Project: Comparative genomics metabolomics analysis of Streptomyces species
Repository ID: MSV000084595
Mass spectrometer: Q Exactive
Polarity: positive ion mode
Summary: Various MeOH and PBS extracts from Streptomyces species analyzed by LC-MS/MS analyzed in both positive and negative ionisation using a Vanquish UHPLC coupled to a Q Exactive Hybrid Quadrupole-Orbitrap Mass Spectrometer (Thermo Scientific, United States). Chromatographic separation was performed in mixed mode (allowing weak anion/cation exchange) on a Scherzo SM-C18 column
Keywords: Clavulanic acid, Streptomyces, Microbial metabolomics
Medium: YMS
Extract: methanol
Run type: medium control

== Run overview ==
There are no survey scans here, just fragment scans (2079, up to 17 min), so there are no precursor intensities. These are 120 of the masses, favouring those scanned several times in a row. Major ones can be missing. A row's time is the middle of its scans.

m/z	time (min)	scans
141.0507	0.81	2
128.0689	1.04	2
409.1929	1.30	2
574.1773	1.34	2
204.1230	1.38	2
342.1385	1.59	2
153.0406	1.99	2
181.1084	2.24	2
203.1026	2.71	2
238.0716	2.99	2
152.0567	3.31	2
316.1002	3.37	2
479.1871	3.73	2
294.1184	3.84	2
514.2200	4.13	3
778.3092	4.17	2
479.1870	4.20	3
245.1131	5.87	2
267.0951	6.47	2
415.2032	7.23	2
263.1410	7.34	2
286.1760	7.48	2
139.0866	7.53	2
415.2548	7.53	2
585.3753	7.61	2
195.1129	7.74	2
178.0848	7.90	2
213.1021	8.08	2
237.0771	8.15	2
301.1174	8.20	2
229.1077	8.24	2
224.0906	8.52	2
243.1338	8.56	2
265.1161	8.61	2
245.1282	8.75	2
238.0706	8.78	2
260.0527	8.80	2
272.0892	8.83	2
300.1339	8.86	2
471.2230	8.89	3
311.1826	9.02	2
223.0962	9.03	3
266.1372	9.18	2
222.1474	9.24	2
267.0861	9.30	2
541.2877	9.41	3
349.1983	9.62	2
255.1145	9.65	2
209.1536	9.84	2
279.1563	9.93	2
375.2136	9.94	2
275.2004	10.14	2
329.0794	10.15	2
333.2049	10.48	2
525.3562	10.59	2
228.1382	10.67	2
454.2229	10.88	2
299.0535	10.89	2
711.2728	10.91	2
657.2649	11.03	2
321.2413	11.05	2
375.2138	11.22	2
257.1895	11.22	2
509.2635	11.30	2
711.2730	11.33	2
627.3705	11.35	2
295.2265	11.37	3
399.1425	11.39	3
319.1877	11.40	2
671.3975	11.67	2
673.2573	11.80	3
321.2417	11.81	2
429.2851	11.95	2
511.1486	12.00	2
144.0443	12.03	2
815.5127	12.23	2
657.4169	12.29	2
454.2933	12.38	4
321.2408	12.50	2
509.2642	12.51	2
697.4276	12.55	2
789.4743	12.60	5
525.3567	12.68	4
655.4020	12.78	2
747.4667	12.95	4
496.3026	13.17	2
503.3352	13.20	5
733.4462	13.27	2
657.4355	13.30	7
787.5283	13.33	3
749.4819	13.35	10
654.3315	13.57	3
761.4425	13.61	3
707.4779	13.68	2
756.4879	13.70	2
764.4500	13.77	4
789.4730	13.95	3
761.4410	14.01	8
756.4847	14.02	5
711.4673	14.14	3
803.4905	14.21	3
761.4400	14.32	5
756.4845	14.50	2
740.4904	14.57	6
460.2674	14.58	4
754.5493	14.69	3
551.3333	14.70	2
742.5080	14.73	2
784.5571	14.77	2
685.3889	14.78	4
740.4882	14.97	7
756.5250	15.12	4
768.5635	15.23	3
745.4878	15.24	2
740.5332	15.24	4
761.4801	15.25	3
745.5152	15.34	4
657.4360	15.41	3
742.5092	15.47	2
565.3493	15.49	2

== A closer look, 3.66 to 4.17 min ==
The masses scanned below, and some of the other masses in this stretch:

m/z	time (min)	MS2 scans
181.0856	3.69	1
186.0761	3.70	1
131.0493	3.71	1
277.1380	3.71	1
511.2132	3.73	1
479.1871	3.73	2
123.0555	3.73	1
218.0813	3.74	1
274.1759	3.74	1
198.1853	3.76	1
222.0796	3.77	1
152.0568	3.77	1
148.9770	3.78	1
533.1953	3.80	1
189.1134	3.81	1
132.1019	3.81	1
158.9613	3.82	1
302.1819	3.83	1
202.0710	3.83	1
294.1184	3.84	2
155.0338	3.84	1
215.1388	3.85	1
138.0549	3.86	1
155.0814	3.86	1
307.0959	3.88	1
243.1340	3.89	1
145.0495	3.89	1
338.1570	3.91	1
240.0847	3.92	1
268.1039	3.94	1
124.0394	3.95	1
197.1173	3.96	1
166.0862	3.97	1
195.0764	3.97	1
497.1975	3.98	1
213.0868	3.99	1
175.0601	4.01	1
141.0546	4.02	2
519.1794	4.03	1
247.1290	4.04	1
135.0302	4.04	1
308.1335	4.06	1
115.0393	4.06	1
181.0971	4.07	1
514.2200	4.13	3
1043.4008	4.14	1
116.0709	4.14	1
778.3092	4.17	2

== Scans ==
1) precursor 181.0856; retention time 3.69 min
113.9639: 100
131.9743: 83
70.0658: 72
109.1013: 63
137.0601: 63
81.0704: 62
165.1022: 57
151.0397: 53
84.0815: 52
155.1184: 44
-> Fragments with one fitting formula: 137.0601 C8H9O2+, 109.1013 C8H13+, 81.0704 C6H9+.

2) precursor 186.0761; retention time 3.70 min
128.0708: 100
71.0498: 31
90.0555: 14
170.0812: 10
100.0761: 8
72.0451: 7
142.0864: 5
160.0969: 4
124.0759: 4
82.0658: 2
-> The ion is C8H12NO4+.
Assigned peaks: 71.0498: C4H7O+; 72.0451: C3H6NO+; 90.0555: C3H8NO2+ (C5H4O2 lost); 100.0761: C5H10NO+ (C3H2O3 lost); 128.0708: C6H10NO2+ (C2H2O2 lost); 142.0864: C7H12NO2+ (CO2 lost)

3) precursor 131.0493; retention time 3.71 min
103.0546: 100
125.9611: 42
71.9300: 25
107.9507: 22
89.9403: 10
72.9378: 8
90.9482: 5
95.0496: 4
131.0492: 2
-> [M+H-H2O]+, C9H8O2, O=C(O)C=Cc1ccccc1, Cinnamic acid [level 2].
Assigned peaks: 103.0546: C8H7+ (CO lost); 131.0492: precursor

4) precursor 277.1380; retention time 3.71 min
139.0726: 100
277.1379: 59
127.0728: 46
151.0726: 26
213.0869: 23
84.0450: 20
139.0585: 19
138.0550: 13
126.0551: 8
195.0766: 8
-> The ion at 139.0726 would be the monomer if this is a proton-bound dimer. Fragments with one fitting formula: 126.0551 C6H8NO2+, 84.0450 C4H6NO+. Often a marker: 84.0450 (glutamate or glutamine fragment); isomers are possible.

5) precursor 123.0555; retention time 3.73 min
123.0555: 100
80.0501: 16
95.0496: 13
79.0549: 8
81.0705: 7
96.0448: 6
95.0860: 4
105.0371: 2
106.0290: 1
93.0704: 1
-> [M+H]+ of C6H6N2O; a weak lead is Nicotinamide, NC(=O)c1cccnc1 or something close to it.

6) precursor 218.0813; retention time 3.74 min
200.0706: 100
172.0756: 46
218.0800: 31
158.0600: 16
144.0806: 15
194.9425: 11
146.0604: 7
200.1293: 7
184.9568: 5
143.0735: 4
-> Ion C12H12NO3+, likely [M+H]+ of C12H11NO3; structure open.
Assigned peaks: 144.0806: C10H10N+ (C2H2O3 lost); 146.0604: C9H8NO+ (C3H4O2 lost); 158.0600: C10H8NO+ (C2H4O2 lost); 172.0756: C11H10NO+ (CH2O2 lost); 200.0706: C12H10NO2+ (H2O lost); 218.0800: precursor

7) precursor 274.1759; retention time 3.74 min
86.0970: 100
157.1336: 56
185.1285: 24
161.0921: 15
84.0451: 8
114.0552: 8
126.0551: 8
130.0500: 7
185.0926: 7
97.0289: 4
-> Ion C12H24N3O4+, likely [M+H]+ of C12H23N3O4; structure open.
Structure candidates for C12H23N3O4 [M+H]+, most likely first: 0.13 Ile-Ala-Ala, CCC(C)C(N)C(=O)NC(C)C(=O)NC(C)C(=O)O; 0.07 Leu-Ala-Ala, CC(C)CC(N)C(=O)NC(C)C(=O)NC(C)C(=O)O; 0.05 Ala-Ile-Ala, CCC(C)C(NC(=O)C(C)N)C(=O)NC(C)C(=O)O; 0.03 Ala-Leu-Ala, CC(C)CC(NC(=O)C(C)N)C(=O)NC(C)C(=O)O; 0.72 other
Assigned peaks: 84.0451: C4H6NO+; 86.0970: C5H12N+; 114.0552: C5H8NO2+; 126.0551: C6H8NO2+; 130.0500: C5H8NO3+; 157.1336: C8H17N2O+; 161.0921: C6H13N2O3+; 185.0926: C8H13N2O3+ (C4H11NO lost); 185.1285: C9H17N2O2+ (C3H7NO2 lost)

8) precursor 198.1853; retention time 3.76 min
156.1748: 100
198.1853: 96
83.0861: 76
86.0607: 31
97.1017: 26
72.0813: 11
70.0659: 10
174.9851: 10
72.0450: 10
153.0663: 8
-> Ion C12H24NO+, likely [M+H]+ of C12H23NO; structure open.
Assigned peaks: 70.0659: C4H8N+; 72.0450: C3H6NO+; 72.0813: C4H10N+; 83.0861: C6H11+; 86.0607: C4H8NO+; 97.1017: C7H13+; 156.1748: C10H22N+ (C2H2O lost); 198.1853: precursor

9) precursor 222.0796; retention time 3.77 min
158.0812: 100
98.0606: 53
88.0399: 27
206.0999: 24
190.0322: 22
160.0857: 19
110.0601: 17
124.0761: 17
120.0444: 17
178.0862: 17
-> Ion C8H16NO4S+, likely [M+H]+ of C8H15NO4S; structure open. Likely class: Carboxylic acids and derivatives. This scan alone may not settle the call.
Assigned peaks: 88.0399: C3H6NO2+; 98.0606: C5H8NO+; 110.0601: C6H8NO+; 120.0444: C7H6NO+; 124.0761: C7H10NO+; 158.0812: C7H12NO3+ (CH4OS lost)

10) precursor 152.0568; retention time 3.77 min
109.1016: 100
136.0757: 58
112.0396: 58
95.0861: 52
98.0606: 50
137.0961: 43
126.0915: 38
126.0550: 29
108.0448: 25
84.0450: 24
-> Ion formula probably C5H6N5O+. This scan alone may not settle the call. Some main peaks are unassigned, so the spectrum may be mixed.

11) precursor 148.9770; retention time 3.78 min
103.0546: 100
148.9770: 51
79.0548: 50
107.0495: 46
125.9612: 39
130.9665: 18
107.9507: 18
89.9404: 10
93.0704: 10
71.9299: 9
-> Likely iron adduct ion: FeC2H7NO3+.

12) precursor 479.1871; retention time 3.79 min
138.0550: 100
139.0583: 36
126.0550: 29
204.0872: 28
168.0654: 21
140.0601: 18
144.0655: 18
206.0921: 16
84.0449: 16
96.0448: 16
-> Likely (NAG)(NAM)-None, CC(=O)NC1C(OC2C(CO)OC(O)C(NC(C)=O)C2OC(C)C(=O)O)OC(CO)C(O)C1O or a close isomer (C19H32N2O13, [M+H-H2O]+). Likely class: Organooxygen compounds.
Structure candidates, most likely first: 0.12 (NAG)(NAM)-None, CC(=O)NC1C(OC2C(CO)OC(O)C(NC(C)=O)C2OC(C)C(=O)O)OC(CO)C(O)C1O as [M+H-H2O]+; 0.04 (NAG)(anNAM)-None, CC(=O)NC1C(OC2C3COC(O3)C(NC(C)=O)C2OC(C)C(=O)O)OC(CO)C(O)C1O as [M+H]+; 0.84 other
Assigned peaks: 84.0449: C4H6NO+; 96.0448: C5H6NO+; 126.0550: C6H8NO2+; 138.0550: C7H8NO2+; 144.0655: C6H10NO3+; 168.0654: C8H10NO3+; 204.0872: C8H14NO5+

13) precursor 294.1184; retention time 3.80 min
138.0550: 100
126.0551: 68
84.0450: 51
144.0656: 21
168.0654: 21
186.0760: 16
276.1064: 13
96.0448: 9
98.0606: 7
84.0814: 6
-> Level 2: N-Acetylmuramic Acid | C11H19NO8 | [M+H]+ | CC(=O)NC1C(O)OC(CO)C(O)C1OC(C)C(=O)O.
Assigned peaks: 84.0450: C4H6NO+; 96.0448: C5H6NO+; 98.0606: C5H8NO+; 126.0551: C6H8NO2+; 138.0550: C7H8NO2+; 144.0656: C6H10NO3+; 168.0654: C8H10NO3+; 186.0760: C8H12NO4+

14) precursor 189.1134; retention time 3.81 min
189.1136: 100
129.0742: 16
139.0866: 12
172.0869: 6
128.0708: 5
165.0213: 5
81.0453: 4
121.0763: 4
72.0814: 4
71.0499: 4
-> Precursor loses NH3 to 172.0869. Fragments with one fitting formula: 172.0869 C10H10N3+, 121.0763 C7H9N2+, 81.0453 C4H5N2+.

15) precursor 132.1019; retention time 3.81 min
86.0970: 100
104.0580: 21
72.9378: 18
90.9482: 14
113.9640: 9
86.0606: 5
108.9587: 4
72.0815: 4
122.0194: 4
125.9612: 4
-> [M+H]+ of C6H13NO2; a weak lead is Leucine, CC(C)CC(N)C(=O)O or something close to it.
Assigned peaks: 72.0815: C4H10N+ (C2H4O2 lost); 86.0606: C4H8NO+ (C2H6O lost); 86.0970: C5H12N+ (CH2O2 lost)

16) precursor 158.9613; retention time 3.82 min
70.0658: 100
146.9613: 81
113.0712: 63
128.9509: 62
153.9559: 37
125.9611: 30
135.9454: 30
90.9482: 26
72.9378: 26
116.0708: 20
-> Reads as salt cluster ion. This scan alone may not settle the call.

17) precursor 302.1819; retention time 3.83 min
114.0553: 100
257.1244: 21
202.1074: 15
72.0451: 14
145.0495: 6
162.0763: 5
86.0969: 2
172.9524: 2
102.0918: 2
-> Ion C12H24N5O4+, likely [M+H]+ of C12H23N5O4; structure open. This scan alone may not settle the call.
Assigned peaks: 72.0451: C3H6NO+; 114.0553: C5H8NO2+; 145.0495: C6H9O4+; 162.0763: C6H12NO4+; 202.1074: C9H16NO4+; 257.1244: C10H17N4O4+ (C2H7N lost)

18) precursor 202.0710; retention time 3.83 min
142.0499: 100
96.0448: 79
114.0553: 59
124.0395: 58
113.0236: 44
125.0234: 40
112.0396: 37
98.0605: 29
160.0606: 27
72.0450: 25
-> The ion is C8H12NO5+.
Structure candidates, most likely first: 0.29 CC(=O)NC1C(=O)OC(CO)C(O)C1O as [M+H-H2O]+; 0.12 CC(=O)NC1=CC(O)C(CO)OC1=O as [M+H]+; 0.05 CC(=O)NC1C2OCC(O2)C2OC12O as [M+H]+; 0.54 other
Assigned peaks: 72.0450: C3H6NO+; 96.0448: C5H6NO+; 98.0605: C5H8NO+; 112.0396: C5H6NO2+ (C3H6O3 lost); 113.0236: C5H5O3+ (C3H7NO2 lost); 114.0553: C5H8NO2+ (C3H4O3 lost); 124.0395: C6H6NO2+ (C2H6O3 lost); 125.0234: C6H5O3+ (C2H7NO2 lost); 142.0499: C6H8NO3+ (C2H4O2 lost); 160.0606: C6H10NO4+ (C2H2O lost)

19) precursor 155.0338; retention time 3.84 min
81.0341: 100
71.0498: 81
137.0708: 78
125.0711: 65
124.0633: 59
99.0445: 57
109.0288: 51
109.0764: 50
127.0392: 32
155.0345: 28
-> Precursor loses CO to 127.0392, CH2O2 to 109.0288, C2H2O3 to 81.0341. Fragments with one fitting formula: 127.0392 C6H7O3+, 109.0288 C6H5O2+, 99.0445 C5H7O2+, 81.0341 C5H5O+.

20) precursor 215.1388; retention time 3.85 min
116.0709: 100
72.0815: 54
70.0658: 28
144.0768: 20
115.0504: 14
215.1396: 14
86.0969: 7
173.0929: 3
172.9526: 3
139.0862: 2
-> Likely Valylproline, CC(C)C(N)C(=O)N1CCCC1C(=O)O or a close isomer (C10H18N2O3, [M+H]+). Likely class: Carboxylic acids and derivatives.
Assigned peaks: 70.0658: C4H8N+; 72.0815: C4H10N+; 86.0969: C5H12N+; 115.0504: C4H7N2O2+; 116.0709: C5H10NO2+ (C5H9NO lost); 215.1396: precursor

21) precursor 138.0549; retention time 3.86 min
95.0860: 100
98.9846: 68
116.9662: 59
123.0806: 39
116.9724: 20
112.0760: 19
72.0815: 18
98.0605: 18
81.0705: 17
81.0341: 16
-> Ion formula probably C7H8NO2+. Some main peaks are unassigned, so the spectrum may be mixed.

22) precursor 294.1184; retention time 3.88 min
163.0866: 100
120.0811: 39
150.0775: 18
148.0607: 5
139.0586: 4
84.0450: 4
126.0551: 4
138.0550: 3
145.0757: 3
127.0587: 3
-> The ion is C11H20NO8+. This scan alone may not settle the call. Some main peaks are unassigned, so the spectrum may be mixed.

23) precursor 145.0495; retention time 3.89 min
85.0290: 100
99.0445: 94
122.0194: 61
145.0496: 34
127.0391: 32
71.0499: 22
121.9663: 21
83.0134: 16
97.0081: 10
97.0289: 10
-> The ion is C6H9O4+.
Assigned peaks: 71.0499: C4H7O+ (C2H2O3 lost); 83.0134: C4H3O2+ (C2H6O2 lost); 85.0290: C4H5O2+ (C2H4O2 lost); 97.0289: C5H5O2+ (CH4O2 lost); 99.0445: C5H7O2+ (CH2O2 lost); 127.0391: C6H7O3+ (H2O lost); 145.0496: precursor

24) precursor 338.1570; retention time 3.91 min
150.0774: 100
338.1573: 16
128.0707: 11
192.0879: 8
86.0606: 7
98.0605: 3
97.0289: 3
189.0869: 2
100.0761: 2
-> Ion C13H20N7O4+, likely [M+H]+ of C13H19N7O4; structure open.
Assigned peaks: 86.0606: C4H8NO+; 128.0707: C6H10NO2+; 150.0774: C6H8N5+; 192.0879: C8H10N5O+; 338.1573: precursor

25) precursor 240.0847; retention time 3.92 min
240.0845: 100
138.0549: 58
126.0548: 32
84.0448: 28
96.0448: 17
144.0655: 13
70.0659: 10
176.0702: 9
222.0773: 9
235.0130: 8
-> Ion formula probably C9H15NNaO5+. This scan alone may not settle the call.
Assigned peaks: 70.0659: C4H8N+; 84.0448: C4H6NO+; 96.0448: C5H6NO+; 126.0548: C6H8NO2+; 138.0549: C7H8NO2+; 144.0655: C6H10NO3+ (C3H5NaO2 lost); 240.0845: precursor

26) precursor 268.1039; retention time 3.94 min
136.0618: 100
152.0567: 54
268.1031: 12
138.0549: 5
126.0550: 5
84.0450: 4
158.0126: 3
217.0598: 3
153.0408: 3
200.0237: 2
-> Tentatively Adenosine, Nc1ncnc2c1ncn2C1OC(CO)C(O)C1O (C10H13N5O4, [M+H]+). Likely class: Purine nucleosides.
Structure candidates for C10H13N5O4 [M+H]+, most likely first: 0.66 Adenosine, Nc1ncnc2c1ncn2C1OC(CO)C(O)C1O; 0.34 other
Assigned peaks: 84.0450: C4H6NO+; 126.0550: C6H8NO2+; 136.0618: C5H6N5+; 138.0549: C7H8NO2+; 152.0567: C5H6N5O+; 268.1031: precursor

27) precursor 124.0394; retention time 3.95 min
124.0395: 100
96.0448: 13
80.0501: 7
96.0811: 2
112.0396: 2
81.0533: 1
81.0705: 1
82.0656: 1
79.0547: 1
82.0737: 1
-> Likely nicotinic acid, O=C(O)c1cccnc1 or a close isomer (C6H5NO2, [M+H]+).
Structure candidates for C6H5NO2 [M+H]+, most likely first: 0.47 nicotinic acid, O=C(O)c1cccnc1; 0.07 Isonicotinic acid, O=C(O)c1ccncc1; 0.03 1,4-dihydrofuro[3,4-b]pyrrol-6-one, O=C1OCc2cc[nH]c21; 0.43 other
Assigned peaks: 80.0501: C5H6N+ (CO2 lost); 96.0448: C5H6NO+ (CO lost); 124.0395: precursor

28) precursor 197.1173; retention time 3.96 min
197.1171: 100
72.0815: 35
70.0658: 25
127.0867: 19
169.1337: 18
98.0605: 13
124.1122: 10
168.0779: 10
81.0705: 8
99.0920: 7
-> Fragments with one fitting formula: 127.0867 C6H11N2O+, 124.1122 C8H14N+, 81.0705 C6H9+.

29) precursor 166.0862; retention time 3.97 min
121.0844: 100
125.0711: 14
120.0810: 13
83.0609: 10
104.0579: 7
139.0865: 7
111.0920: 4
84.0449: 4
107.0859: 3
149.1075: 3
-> Ion C9H12NO2+, likely [M+H]+ of C9H11NO2; structure open. Some main peaks are unassigned, so the spectrum may be mixed.

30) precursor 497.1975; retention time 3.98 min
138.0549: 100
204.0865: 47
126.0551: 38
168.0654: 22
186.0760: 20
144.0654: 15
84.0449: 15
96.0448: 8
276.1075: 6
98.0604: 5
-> Putatively (NAG)(NAM)-None (C19H32N2O13, [M+H]+): CC(=O)NC1C(OC2C(CO)OC(O)C(NC(C)=O)C2OC(C)C(=O)O)OC(CO)C(O)C1O.
Assigned peaks: 84.0449: C4H6NO+; 98.0604: C5H8NO+; 126.0551: C6H8NO2+; 138.0549: C7H8NO2+; 144.0654: C6H10NO3+; 168.0654: C8H10NO3+; 186.0760: C8H12NO4+; 204.0865: C8H14NO5+ HexNAc oxonium; 276.1075: C11H18NO7+

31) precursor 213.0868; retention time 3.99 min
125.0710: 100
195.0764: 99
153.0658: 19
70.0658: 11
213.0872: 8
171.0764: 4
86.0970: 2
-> [M+H]+ of C9H12N2O4; a weak lead is O=C(O)CC1NC(=O)C2CCCN2C1=O or something close to it. Likely class: Carboxylic acids and derivatives.
Assigned peaks: 70.0658: C4H8N+; 125.0710: C6H9N2O+ (C3H4O3 lost); 153.0658: C7H9N2O2+ (C2H4O2 lost); 195.0764: C9H11N2O3+ (H2O lost); 213.0872: precursor

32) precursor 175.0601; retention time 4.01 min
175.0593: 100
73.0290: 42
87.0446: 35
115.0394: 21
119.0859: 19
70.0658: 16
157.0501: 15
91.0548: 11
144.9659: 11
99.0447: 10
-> Precursor loses H2O to 157.0501, C2H4O2 to 115.0394. Fragments with one fitting formula: 157.0501 C7H9O4+, 115.0394 C5H7O3+, 99.0447 C5H7O2+, 91.0548 C7H7+, 87.0446 C4H7O2+, 73.0290 C3H5O2+, 70.0658 C4H8N+. Often a marker: 91.0548 (benzyl or tropylium), 70.0658 (proline immonium); isomers are possible.

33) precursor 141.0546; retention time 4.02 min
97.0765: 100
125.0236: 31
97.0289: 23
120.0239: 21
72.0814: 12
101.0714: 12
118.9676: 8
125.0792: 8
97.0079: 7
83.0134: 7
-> The ion is C7H9O3+. This scan alone may not settle the call. Some main peaks are unassigned, so the spectrum may be mixed.

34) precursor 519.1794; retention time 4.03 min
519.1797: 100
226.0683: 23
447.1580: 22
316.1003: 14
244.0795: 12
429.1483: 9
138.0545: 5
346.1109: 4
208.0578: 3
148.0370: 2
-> Comes out with scan 30, and together they fit one molecule, C19H32N2O13, as [M+H]+ there and [M+Na]+ here. [M+Na]+ of C19H32N2O13, probably (NAG)(NAM)-None, CC(=O)NC1C(OC2C(CO)OC(O)C(NC(C)=O)C2OC(C)C(=O)O)OC(CO)C(O)C1O.
Structure candidates for C19H32N2O13 [M+Na]+, most likely first: 0.75 (NAG)(NAM)-None, CC(=O)NC1C(OC2C(CO)OC(O)C(NC(C)=O)C2OC(C)C(=O)O)OC(CO)C(O)C1O; 0.10 CC(=O)NC(C=O)C(OC(C)C(=O)O)C(OC1OC(CO)C(O)C(O)C1NC(C)=O)C(O)CO; 0.03 beta-MurNAc-(1->4)-GlcpNAc, CC(=O)NC1C(O)OC(CO)C(OC2OC(CO)C(O)C(OC(C)C(=O)O)C2NC(C)=O)C1O; 0.12 other
Assigned peaks: 138.0545: C7H8NO2+; 148.0370: C6H7NNaO2+; 208.0578: C8H11NNaO4+; 226.0683: C8H13NNaO5+; 244.0795: C8H15NNaO6+; 316.1003: C11H19NNaO8+; 346.1109: C12H21NNaO9+; 429.1483: C16H26N2NaO10+ (C3H6O3 lost); 447.1580: C16H28N2NaO11+ (C3H4O2 lost); 519.1797: precursor

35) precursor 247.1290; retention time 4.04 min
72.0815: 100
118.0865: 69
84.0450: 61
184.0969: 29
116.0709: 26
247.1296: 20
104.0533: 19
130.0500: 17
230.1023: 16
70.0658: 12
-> Tentatively gamma-glutamylvaline, CC(C)C(NC(=O)CCC(N)C(=O)O)C(=O)O (C10H18N2O5, [M+H]+).
Structure candidates for C10H18N2O5 [M+H]+, most likely first: 0.60 gamma-glutamylvaline, CC(C)C(NC(=O)CCC(N)C(=O)O)C(=O)O; 0.04 2-amino-5-[[(1S)-1-carboxybutyl]amino]-5-oxopentanoic acid, CCCC(NC(=O)CCC(N)C(=O)O)C(=O)O; 0.36 other
Assigned peaks: 70.0658: C4H8N+; 72.0815: C4H10N+; 84.0450: C4H6NO+; 116.0709: C5H10NO2+; 118.0865: C5H12NO2+; 130.0500: C5H8NO3+; 184.0969: C9H14NO3+ (CH5NO2 lost); 230.1023: C10H16NO5+ (NH3 lost); 247.1296: precursor

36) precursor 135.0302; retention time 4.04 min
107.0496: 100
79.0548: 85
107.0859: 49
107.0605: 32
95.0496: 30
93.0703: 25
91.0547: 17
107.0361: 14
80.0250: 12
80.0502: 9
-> Ion formula probably C5H3N4O+. This ion alone may not settle the call.

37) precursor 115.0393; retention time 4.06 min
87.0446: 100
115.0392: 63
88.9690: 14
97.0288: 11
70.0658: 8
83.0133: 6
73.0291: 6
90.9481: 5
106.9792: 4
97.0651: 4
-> Ion C5H7O3+, likely [M+H]+ of C5H6O3; structure open.
Assigned peaks: 73.0291: C3H5O2+ (C2H2O lost); 83.0133: C4H3O2+ (CH4O lost); 87.0446: C4H7O2+ (CO lost); 97.0288: C5H5O2+ (H2O lost); 115.0392: precursor

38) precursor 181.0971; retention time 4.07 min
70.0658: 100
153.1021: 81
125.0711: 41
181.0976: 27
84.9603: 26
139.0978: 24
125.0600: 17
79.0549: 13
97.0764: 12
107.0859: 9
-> The ion is C9H13N2O2+. This scan alone may not settle the call.
Assigned peaks: 70.0658: C4H8N+; 79.0549: C6H7+; 97.0764: C5H9N2+ (C4H4O2 lost); 107.0859: C8H11+ (CH2N2O2 lost); 125.0600: C7H9O2+ (C2H4N2 lost); 125.0711: C6H9N2O+ (C3H4O lost); 153.1021: C8H13N2O+ (CO lost); 181.0976: precursor

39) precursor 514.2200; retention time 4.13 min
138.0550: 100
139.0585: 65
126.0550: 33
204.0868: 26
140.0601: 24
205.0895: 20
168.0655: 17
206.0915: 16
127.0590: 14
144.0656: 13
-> Fragments with one fitting formula: 168.0655 C8H10NO3+, 144.0656 C6H10NO3+, 138.0550 C7H8NO2+, 126.0550 C6H8NO2+.

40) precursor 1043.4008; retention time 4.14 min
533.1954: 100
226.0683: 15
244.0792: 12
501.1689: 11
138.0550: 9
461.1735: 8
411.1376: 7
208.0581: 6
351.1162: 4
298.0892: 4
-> The ion is C40H68N4NaO26+. This ion alone may not settle the call. Some main peaks are unassigned, so the spectrum may be mixed.

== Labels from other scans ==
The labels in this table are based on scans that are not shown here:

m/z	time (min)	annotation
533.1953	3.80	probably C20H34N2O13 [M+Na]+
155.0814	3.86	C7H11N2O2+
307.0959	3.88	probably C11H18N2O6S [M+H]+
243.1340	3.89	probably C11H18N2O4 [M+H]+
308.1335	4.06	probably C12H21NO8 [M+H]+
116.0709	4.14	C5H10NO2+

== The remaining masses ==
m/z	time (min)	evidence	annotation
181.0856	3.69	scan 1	unlabelled
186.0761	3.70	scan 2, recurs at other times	C8H12NO4+ (perhaps background, or a peak's tail)
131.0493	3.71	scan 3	putatively Cinnamic acid, C9H8O2 [M+H-H2O]+
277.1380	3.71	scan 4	unlabelled
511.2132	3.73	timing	probably [M+H]+ of the molecule that gives 533.1953 (C20H34N2O13)
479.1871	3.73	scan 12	likely (NAG)(NAM)-None or an isomer, C19H32N2O13 [M+H-H2O]+
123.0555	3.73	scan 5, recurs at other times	tentatively Nicotinamide or an isomer, C6H6N2O [M+H]+ (perhaps background, or a peak's tail)
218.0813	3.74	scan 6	probably C12H11NO3 [M+H]+
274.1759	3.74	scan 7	probably C12H23N3O4 [M+H]+
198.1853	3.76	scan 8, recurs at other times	probably C12H23NO [M+H]+ (perhaps background, or a peak's tail)
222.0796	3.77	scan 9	probably C8H15NO4S [M+H]+
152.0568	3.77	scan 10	tentatively C5H6N5O+ (the spectrum may be mixed)
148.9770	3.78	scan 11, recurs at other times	probably an iron adduct ion (perhaps background, or a peak's tail)
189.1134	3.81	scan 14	unlabelled
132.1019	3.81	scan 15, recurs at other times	tentatively Leucine or an isomer, C6H13NO2 [M+H]+ (perhaps background, or a peak's tail)
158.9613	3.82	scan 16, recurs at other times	probably a salt cluster ion (perhaps background, or a peak's tail)
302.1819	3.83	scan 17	probably C12H23N5O4 [M+H]+
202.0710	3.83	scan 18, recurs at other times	C8H12NO5+ (perhaps background, or a peak's tail)
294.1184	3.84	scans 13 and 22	putatively N-Acetylmuramic Acid, C11H19NO8 [M+H]+
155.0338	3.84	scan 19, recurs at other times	unlabelled (perhaps background, or a peak's tail)
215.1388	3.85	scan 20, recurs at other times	likely Valylproline or an isomer, C10H18N2O3 [M+H]+ (perhaps background, or a peak's tail)
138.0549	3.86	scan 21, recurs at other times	tentatively C7H8NO2+ (the spectrum may be mixed) (perhaps background, or a peak's tail)
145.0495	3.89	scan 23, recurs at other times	C6H9O4+ (perhaps background, or a peak's tail)
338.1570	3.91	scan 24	probably C13H19N7O4 [M+H]+
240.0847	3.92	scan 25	tentatively C9H15NNaO5+
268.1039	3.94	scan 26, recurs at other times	tentatively Adenosine, C10H13N5O4 [M+H]+ (perhaps background, or a peak's tail)
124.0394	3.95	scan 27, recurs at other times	likely nicotinic acid or an isomer, C6H5NO2 [M+H]+ (perhaps background, or a peak's tail)
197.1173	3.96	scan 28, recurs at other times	unlabelled (perhaps background, or a peak's tail)
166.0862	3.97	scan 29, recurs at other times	probably C9H11NO2 [M+H]+ (the spectrum may be mixed) (perhaps background, or a peak's tail)
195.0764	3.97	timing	probably [M+H-H2O]+ of the molecule that gives 213.0868 (tentatively O=C(O)CC1NC(=O)C2CCCN2C1=O or an isomer)
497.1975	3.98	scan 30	putatively (NAG)(NAM)-None, C19H32N2O13 [M+H]+
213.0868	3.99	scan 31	tentatively O=C(O)CC1NC(=O)C2CCCN2C1=O or an isomer, C9H12N2O4 [M+H]+
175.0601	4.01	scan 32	unlabelled
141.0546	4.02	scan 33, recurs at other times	probably C7H9O3+ (the spectrum may be mixed) (perhaps background, or a peak's tail)
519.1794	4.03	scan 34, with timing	probably [M+Na]+ of the molecule that gives 497.1975 (putatively (NAG)(NAM)-None)
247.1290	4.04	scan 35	tentatively gamma-glutamylvaline, C10H18N2O5 [M+H]+
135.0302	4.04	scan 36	tentatively C5H3N4O+
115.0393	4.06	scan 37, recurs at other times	probably C5H6O3 [M+H]+ (perhaps background, or a peak's tail)
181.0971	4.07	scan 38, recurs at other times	probably C9H13N2O2+ (perhaps background, or a peak's tail)
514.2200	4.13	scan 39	unlabelled
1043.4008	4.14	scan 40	probably C40H68N4NaO26+ (the spectrum may be mixed)
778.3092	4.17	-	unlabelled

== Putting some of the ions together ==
- At 3.80 min, 2 masses probably come from one molecule, C20H34N2O13: 533.1953 [M+Na]+ and 511.2132 [M+H]+.
- At 3.98 min, 2 masses probably come from one molecule, putatively (NAG)(NAM)-None (C19H32N2O13): 497.1975 [M+H]+ and 519.1794 [M+Na]+.
- At 3.99 min, 2 masses probably come from one molecule, tentatively O=C(O)CC1NC(=O)C2CCCN2C1=O or an isomer (C9H12N2O4): 213.0868 [M+H]+ and 195.0764 [M+H-H2O]+.